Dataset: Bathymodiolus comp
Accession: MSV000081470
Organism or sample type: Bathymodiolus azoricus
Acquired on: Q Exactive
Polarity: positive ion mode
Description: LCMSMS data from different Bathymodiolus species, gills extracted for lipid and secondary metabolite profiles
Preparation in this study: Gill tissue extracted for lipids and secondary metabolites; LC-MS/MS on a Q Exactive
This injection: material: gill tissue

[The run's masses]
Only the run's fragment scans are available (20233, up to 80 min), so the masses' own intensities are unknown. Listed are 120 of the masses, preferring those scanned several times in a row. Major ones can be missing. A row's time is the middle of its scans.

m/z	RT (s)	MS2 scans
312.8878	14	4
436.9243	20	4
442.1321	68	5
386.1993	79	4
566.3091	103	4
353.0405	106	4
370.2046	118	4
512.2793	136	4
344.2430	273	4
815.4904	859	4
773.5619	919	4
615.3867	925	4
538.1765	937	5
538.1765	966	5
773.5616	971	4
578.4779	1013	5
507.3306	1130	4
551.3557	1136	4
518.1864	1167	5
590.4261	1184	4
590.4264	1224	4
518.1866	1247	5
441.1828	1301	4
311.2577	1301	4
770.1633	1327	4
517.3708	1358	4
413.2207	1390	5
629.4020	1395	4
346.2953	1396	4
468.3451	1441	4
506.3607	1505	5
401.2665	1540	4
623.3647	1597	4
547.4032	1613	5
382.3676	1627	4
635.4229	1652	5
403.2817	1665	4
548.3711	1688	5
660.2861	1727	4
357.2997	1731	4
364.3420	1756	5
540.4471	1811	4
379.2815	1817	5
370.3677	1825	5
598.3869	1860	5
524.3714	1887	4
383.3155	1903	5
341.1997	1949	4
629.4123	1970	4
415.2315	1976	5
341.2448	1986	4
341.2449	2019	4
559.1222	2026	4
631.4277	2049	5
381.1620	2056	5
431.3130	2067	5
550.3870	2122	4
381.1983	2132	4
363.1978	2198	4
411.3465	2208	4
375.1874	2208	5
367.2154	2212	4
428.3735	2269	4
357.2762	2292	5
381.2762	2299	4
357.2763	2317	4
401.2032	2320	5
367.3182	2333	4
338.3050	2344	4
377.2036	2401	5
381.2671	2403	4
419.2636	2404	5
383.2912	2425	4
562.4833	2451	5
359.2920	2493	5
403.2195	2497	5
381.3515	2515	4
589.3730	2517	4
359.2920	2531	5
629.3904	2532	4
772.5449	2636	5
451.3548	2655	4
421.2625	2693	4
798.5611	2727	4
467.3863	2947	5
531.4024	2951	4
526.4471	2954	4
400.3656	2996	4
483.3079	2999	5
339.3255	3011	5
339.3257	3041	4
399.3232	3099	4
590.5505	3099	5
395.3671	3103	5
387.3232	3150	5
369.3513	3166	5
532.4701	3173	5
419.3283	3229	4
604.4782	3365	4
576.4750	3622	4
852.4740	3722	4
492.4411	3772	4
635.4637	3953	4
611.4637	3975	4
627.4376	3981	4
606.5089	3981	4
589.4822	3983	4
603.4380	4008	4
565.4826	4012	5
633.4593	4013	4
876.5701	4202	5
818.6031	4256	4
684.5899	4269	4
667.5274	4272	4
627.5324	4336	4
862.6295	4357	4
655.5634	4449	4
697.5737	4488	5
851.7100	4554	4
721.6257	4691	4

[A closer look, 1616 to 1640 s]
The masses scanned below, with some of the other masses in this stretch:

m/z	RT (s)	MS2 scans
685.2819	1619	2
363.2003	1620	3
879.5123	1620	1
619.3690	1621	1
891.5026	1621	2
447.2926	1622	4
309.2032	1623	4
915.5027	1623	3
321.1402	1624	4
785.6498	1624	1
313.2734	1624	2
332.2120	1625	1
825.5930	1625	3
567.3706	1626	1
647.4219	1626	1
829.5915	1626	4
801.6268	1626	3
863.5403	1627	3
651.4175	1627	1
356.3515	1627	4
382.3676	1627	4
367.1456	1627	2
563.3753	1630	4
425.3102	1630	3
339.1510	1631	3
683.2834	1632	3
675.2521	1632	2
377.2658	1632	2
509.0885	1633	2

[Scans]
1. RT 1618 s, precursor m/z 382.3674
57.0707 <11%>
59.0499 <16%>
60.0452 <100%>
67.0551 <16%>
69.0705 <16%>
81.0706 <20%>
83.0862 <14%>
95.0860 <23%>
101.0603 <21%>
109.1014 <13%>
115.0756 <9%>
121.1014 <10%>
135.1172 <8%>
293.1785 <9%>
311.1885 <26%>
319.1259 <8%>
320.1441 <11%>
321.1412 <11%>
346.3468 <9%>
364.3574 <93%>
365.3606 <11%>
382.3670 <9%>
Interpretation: C24H48NO2+; most likely C24H47NO2 as [M+H]+. No structure assigned. Confidence 0.77.
Peak formulas, by exact mass:
  57.0707 C4H9+
  59.0499 C3H7O+
  60.0452 C2H6NO+
  67.0551 C5H7+
  69.0705 C5H9+
  81.0706 C6H9+
  83.0862 C6H11+
  95.0860 C7H11+
  101.0603 C5H9O2+
  109.1014 C8H13+
  115.0756 C6H11O2+
  121.1014 C9H13+
  135.1172 C10H15+
  346.3468 C24H44N+
  364.3574 C24H46NO+
  382.3670 C24H48NO2+ precursor

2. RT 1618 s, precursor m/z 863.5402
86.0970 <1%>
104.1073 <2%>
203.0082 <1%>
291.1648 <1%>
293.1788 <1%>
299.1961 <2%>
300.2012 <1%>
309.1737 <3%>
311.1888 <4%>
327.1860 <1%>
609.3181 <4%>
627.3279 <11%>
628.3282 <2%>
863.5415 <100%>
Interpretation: Low-mass fragments fit 104.1073 C5H14NO+, 86.0970 C5H12N+. Often a marker: 104.1073 (choline); isomers are possible.

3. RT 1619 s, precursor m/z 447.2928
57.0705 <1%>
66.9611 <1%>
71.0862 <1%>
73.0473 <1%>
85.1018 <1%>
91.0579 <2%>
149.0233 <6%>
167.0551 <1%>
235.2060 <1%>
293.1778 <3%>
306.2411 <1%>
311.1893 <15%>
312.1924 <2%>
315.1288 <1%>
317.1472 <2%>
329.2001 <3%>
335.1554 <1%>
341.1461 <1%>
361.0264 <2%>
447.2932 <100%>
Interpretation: The ion is C21H44NaO8+. Another ion of the same compound would help confirm this.

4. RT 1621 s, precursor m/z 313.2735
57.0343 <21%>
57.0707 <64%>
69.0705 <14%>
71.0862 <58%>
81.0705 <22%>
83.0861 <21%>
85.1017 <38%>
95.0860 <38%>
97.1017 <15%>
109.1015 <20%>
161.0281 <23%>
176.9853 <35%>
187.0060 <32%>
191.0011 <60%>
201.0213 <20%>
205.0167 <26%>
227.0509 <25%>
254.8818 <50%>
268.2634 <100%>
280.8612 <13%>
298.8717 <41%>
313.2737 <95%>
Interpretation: Best ion formula, uncertain: C19H37O3+. May be an in-source fragment.

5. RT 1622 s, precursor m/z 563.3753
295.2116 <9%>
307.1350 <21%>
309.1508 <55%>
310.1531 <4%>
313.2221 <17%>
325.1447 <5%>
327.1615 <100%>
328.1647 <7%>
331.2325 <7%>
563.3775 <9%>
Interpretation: Best ion formula, uncertain: C27H56NaO10+. Another ion of the same compound would help confirm this.

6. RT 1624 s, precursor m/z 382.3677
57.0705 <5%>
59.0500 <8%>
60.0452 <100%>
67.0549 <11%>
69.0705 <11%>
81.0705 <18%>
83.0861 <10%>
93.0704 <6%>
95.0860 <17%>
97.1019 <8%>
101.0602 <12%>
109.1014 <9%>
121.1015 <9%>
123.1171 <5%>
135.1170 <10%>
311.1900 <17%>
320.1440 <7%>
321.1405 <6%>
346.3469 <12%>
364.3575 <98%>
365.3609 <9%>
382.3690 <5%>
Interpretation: C24H48NO2+; most likely C24H47NO2 as [M+H]+. No structure assigned. Confidence 0.77.
Peak formulas, by exact mass:
  57.0705 C4H9+
  59.0500 C3H7O+
  60.0452 C2H6NO+
  67.0549 C5H7+
  69.0705 C5H9+
  81.0705 C6H9+
  83.0861 C6H11+
  93.0704 C7H9+
  95.0860 C7H11+
  97.1019 C7H13+
  101.0602 C5H9O2+
  109.1014 C8H13+
  121.1015 C9H13+
  123.1171 C9H15+
  135.1170 C10H15+
  346.3469 C24H44N+
  364.3575 C24H46NO+
  382.3690 C24H48NO2+ precursor

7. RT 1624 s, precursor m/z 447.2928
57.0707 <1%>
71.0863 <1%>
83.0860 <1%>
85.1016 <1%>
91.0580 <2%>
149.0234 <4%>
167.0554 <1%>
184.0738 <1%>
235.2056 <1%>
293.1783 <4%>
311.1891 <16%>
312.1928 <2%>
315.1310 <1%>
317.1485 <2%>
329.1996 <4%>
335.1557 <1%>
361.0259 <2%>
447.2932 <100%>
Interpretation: Best ion formula, uncertain: C21H44NaO8+. Another ion of the same compound would help confirm this.

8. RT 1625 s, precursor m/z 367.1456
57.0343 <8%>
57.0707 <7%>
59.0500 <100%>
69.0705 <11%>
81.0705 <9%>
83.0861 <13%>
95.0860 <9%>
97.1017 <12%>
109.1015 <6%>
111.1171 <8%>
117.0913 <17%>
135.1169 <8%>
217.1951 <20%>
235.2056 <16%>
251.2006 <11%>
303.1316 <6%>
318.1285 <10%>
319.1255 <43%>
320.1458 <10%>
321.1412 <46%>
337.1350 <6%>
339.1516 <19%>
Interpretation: Losses from the precursor: CO to 339.1516, CH2O2 to 321.1412. Low-mass fragments fit 135.1169 C10H15+, 117.0913 C6H13O2+, 111.1171 C8H15+, 109.1015 C8H13+, 97.1017 C7H13+, 95.0860 C7H11+, 83.0861 C6H11+, 81.0705 C6H9+, 69.0705 C5H9+.

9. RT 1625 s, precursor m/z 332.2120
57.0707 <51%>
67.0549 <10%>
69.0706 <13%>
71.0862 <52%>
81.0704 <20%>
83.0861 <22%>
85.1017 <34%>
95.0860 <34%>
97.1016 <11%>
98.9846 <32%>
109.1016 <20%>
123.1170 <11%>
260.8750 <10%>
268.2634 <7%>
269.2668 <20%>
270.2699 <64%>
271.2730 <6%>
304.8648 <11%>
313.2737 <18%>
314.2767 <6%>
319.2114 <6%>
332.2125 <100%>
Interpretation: Low-mass fragments fit 123.1170 C9H15+, 109.1016 C8H13+, 97.1016 C7H13+, 95.0860 C7H11+, 85.1017 C6H13+, 83.0861 C6H11+, 81.0704 C6H9+, 71.0862 C5H11+, 69.0706 C5H9+, 67.0549 C5H7+.

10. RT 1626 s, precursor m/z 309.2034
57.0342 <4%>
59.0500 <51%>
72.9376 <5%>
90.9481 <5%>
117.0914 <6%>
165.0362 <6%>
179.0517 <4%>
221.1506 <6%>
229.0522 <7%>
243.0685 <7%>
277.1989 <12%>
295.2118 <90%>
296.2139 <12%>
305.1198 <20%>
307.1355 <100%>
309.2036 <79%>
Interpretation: Best ion formula, uncertain: C16H30NaO4+. The call may need more than this one scan. Some main peaks are unassigned, so the spectrum may be mixed.

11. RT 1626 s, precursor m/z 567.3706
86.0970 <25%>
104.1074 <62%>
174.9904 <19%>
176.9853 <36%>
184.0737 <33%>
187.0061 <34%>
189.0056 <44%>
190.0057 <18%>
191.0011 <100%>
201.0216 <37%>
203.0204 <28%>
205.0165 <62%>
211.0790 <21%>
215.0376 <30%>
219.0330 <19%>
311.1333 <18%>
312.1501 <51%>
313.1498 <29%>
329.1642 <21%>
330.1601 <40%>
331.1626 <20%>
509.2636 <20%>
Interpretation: Low-mass fragments fit 104.1074 C5H14NO+, 86.0970 C5H12N+. Often a marker: 104.1074 (choline); isomers are possible.

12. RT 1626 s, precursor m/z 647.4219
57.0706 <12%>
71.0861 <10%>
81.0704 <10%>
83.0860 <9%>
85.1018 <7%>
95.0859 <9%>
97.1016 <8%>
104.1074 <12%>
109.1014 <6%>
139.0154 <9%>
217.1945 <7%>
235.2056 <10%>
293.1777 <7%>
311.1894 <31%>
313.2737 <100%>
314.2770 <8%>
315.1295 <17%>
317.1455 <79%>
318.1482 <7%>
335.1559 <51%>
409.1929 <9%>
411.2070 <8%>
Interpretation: Low-mass fragments fit 109.1014 C8H13+, 104.1074 C5H14NO+, 97.1016 C7H13+, 95.0859 C7H11+, 85.1018 C6H13+, 83.0860 C6H11+, 81.0704 C6H9+, 71.0861 C5H11+, 57.0706 C4H9+.

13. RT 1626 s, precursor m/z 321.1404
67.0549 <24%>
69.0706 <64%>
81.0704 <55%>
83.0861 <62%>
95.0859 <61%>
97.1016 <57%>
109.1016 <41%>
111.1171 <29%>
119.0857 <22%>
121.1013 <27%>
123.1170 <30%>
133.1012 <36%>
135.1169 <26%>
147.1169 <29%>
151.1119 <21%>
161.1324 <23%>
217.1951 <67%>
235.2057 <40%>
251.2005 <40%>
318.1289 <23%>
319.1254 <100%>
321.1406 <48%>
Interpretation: Low-mass fragments fit 151.1119 C10H15O+, 135.1169 C10H15+, 133.1012 C10H13+, 123.1170 C9H15+, 121.1013 C9H13+, 119.0857 C9H11+, 111.1171 C8H15+, 109.1016 C8H13+, 97.1016 C7H13+, 95.0859 C7H11+, 83.0861 C6H11+, 81.0704 C6H9+, 69.0706 C5H9+, 67.0549 C5H7+.

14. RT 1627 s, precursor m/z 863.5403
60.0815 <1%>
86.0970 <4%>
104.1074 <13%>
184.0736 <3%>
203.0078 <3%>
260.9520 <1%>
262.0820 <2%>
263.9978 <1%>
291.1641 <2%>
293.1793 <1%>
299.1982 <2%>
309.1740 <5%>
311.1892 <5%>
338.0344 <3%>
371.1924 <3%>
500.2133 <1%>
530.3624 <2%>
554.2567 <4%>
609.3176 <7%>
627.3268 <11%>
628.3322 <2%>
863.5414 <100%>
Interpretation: Low-mass fragments fit 104.1074 C5H14NO+, 86.0970 C5H12N+. Often a marker: 104.1074 (choline); isomers are possible.

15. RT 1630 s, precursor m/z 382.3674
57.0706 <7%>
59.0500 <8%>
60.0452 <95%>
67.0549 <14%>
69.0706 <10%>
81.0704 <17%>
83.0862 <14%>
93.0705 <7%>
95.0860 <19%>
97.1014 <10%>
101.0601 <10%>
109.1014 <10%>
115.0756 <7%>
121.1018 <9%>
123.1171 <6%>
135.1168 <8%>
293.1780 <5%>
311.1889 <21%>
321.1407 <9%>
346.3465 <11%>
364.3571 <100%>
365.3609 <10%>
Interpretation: C24H48NO2+; most likely C24H47NO2 as [M+H]+. No structure assigned. Confidence 0.77.
Peak formulas, by exact mass:
  57.0706 C4H9+
  59.0500 C3H7O+
  60.0452 C2H6NO+
  67.0549 C5H7+
  69.0706 C5H9+
  81.0704 C6H9+
  83.0862 C6H11+
  93.0705 C7H9+
  95.0860 C7H11+
  97.1014 C7H13+
  101.0601 C5H9O2+
  109.1014 C8H13+
  115.0756 C6H11O2+
  121.1018 C9H13+
  123.1171 C9H15+
  135.1168 C10H15+
  364.3571 C24H46NO+

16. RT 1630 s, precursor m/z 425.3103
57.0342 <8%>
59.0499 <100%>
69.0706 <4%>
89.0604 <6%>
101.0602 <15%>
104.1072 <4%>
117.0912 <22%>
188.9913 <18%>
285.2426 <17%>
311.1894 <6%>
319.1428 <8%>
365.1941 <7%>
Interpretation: Likely PPG (7), CC(O)COC(C)COC(C)COC(C)COC(C)COC(C)COC(C)CO or a close isomer (C21H44O8, [M+H]+). Confidence 0.90. Likely class: Organooxygen compounds.
Peak formulas, by exact mass:
  57.0342 C3H5O+
  59.0499 C3H7O+
  69.0706 C5H9+
  89.0604 C4H9O2+
  101.0602 C5H9O2+
  117.0912 C6H13O2+
Candidates for C21H44O8 [M+H]+, with the chance of each:
  PPG (7), CC(O)COC(C)COC(C)COC(C)COC(C)COC(C)COC(C)CO, p=0.26
  CC(O)COCC(C)OCC(C)OCC(C)OCC(C)OCC(C)OCC(C)O, p=0.06
  not listed, p=0.68

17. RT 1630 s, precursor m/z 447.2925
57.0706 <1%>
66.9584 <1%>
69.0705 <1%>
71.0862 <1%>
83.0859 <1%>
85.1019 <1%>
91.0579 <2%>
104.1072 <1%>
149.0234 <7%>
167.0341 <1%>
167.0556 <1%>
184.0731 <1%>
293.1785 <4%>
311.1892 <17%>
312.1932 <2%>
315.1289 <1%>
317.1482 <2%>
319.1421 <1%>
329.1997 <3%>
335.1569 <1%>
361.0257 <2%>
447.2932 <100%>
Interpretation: The ion is C21H44NaO8+. Another ion of the same compound would help confirm this.

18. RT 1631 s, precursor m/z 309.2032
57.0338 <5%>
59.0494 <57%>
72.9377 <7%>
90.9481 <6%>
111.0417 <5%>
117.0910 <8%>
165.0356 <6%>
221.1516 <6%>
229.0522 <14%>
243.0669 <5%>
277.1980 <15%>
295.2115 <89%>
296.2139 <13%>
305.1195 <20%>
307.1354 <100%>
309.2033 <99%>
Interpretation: Best ion formula, uncertain: C16H30NaO4+. The call may need more than this one scan. Some main peaks are unassigned, so the spectrum may be mixed.

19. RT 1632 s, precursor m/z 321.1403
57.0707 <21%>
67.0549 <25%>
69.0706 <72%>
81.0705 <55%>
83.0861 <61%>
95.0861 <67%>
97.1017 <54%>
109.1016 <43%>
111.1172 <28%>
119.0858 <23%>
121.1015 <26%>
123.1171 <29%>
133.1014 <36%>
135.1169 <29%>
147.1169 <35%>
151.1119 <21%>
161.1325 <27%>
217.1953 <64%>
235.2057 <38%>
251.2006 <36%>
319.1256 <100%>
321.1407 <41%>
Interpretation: Candidate ion formulas, none certain: C20H18FN2O+, score 0.53; C22H22Cl+, score 0.11. Top candidate: [M+H]+ of C20H17FN2O. Under C20H18FN2O+: assigned ions: 133.1014 C10H13+, 121.1015 C9H13+, 119.0858 C9H11+, 109.1016 C8H13+, 95.0861 C7H11+, 83.0861 C6H11+, 81.0705 C6H9+, 69.0706 C5H9+, 67.0549 C5H7+, 57.0707 C4H9+.

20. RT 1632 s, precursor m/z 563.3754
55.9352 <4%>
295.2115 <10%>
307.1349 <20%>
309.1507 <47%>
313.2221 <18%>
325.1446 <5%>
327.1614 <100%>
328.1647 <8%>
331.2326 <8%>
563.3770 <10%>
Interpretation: Best ion formula, uncertain: C27H56NaO10+. Another ion of the same compound would help confirm this.

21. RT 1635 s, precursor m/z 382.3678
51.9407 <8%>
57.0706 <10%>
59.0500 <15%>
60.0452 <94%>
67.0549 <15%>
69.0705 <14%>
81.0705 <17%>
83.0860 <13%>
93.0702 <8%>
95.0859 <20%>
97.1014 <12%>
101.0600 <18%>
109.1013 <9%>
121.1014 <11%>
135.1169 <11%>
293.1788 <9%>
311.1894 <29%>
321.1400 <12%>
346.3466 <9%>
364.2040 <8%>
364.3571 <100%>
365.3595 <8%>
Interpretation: C24H48NO2+; most likely C24H47NO2 as [M+H]+. No structure assigned. Confidence 0.77.
Peak formulas, by exact mass:
  57.0706 C4H9+
  59.0500 C3H7O+
  60.0452 C2H6NO+
  67.0549 C5H7+
  69.0705 C5H9+
  81.0705 C6H9+
  83.0860 C6H11+
  93.0702 C7H9+
  95.0859 C7H11+
  97.1014 C7H13+
  101.0600 C5H9O2+
  109.1013 C8H13+
  121.1014 C9H13+
  135.1169 C10H15+
  346.3466 C24H44N+
  364.3571 C24H46NO+

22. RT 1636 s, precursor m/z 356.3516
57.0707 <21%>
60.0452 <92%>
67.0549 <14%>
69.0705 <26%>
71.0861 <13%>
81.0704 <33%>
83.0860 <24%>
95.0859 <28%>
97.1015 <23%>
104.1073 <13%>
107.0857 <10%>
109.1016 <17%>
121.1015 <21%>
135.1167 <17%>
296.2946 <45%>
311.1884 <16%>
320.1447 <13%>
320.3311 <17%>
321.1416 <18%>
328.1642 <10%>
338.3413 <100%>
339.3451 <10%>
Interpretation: C22H46NO2+; most likely C22H45NO2 as [M+H]+. No structure assigned. Confidence 0.95.
Peak formulas, by exact mass:
  57.0707 C4H9+
  60.0452 C2H6NO+
  67.0549 C5H7+
  69.0705 C5H9+
  71.0861 C5H11+
  81.0704 C6H9+
  83.0860 C6H11+
  95.0859 C7H11+
  97.1015 C7H13+
  104.1073 C5H14NO+
  107.0857 C8H11+
  109.1016 C8H13+
  121.1015 C9H13+
  135.1167 C10H15+
  296.2946 C19H38NO+
  320.3311 C22H42N+

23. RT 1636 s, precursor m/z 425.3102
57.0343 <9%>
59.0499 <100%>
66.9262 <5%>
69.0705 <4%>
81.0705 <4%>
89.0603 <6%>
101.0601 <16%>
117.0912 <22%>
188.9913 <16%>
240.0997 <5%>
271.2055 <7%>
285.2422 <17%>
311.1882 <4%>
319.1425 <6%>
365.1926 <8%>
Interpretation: Likely PPG (7), CC(O)COC(C)COC(C)COC(C)COC(C)COC(C)COC(C)CO or a close isomer (C21H44O8, [M+H]+). Confidence 0.90. Likely class: Organooxygen compounds.
Peak formulas, by exact mass:
  57.0343 C3H5O+
  59.0499 C3H7O+
  69.0705 C5H9+
  81.0705 C6H9+
  89.0603 C4H9O2+
  101.0601 C5H9O2+
  117.0912 C6H13O2+
Candidates for C21H44O8 [M+H]+, with the chance of each:
  PPG (7), CC(O)COC(C)COC(C)COC(C)COC(C)COC(C)COC(C)CO, p=0.26
  CC(O)COCC(C)OCC(C)OCC(C)OCC(C)OCC(C)OCC(C)O, p=0.06
  not listed, p=0.68

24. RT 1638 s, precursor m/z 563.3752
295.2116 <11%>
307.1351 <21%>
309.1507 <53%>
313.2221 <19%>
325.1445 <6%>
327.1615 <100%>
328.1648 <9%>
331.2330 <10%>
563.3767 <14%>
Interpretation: The ion is C27H56NaO10+. Another ion of the same compound would help confirm this.

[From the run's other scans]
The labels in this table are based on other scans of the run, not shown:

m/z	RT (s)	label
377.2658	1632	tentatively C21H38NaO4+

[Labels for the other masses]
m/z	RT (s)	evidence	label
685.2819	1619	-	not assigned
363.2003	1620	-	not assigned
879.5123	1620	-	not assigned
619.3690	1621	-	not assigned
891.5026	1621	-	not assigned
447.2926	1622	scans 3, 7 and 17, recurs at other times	probably C21H44NaO8+ (perhaps background, or a peak's tail)
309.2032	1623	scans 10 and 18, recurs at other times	tentatively C16H30NaO4+ (the spectrum may be mixed) (perhaps background, or a peak's tail)
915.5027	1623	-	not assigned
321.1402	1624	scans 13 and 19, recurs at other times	not assigned (perhaps background, or a peak's tail)
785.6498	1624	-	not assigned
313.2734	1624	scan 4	tentatively C19H37O3+
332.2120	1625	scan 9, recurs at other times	not assigned (perhaps background, or a peak's tail)
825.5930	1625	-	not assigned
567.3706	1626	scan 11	not assigned
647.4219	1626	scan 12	not assigned
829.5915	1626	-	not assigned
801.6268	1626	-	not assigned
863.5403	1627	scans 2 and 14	not assigned
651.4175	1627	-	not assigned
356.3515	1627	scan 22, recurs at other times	probably C22H45NO2 [M+H]+ (perhaps background, or a peak's tail)
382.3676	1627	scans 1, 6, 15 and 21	probably C24H47NO2 [M+H]+
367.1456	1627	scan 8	not assigned
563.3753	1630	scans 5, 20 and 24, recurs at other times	tentatively C27H56NaO10+ (perhaps background, or a peak's tail)
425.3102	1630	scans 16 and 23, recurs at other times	likely PPG (7) or an isomer, C21H44O8 [M+H]+, usually a lab contaminant (perhaps background, or a peak's tail)
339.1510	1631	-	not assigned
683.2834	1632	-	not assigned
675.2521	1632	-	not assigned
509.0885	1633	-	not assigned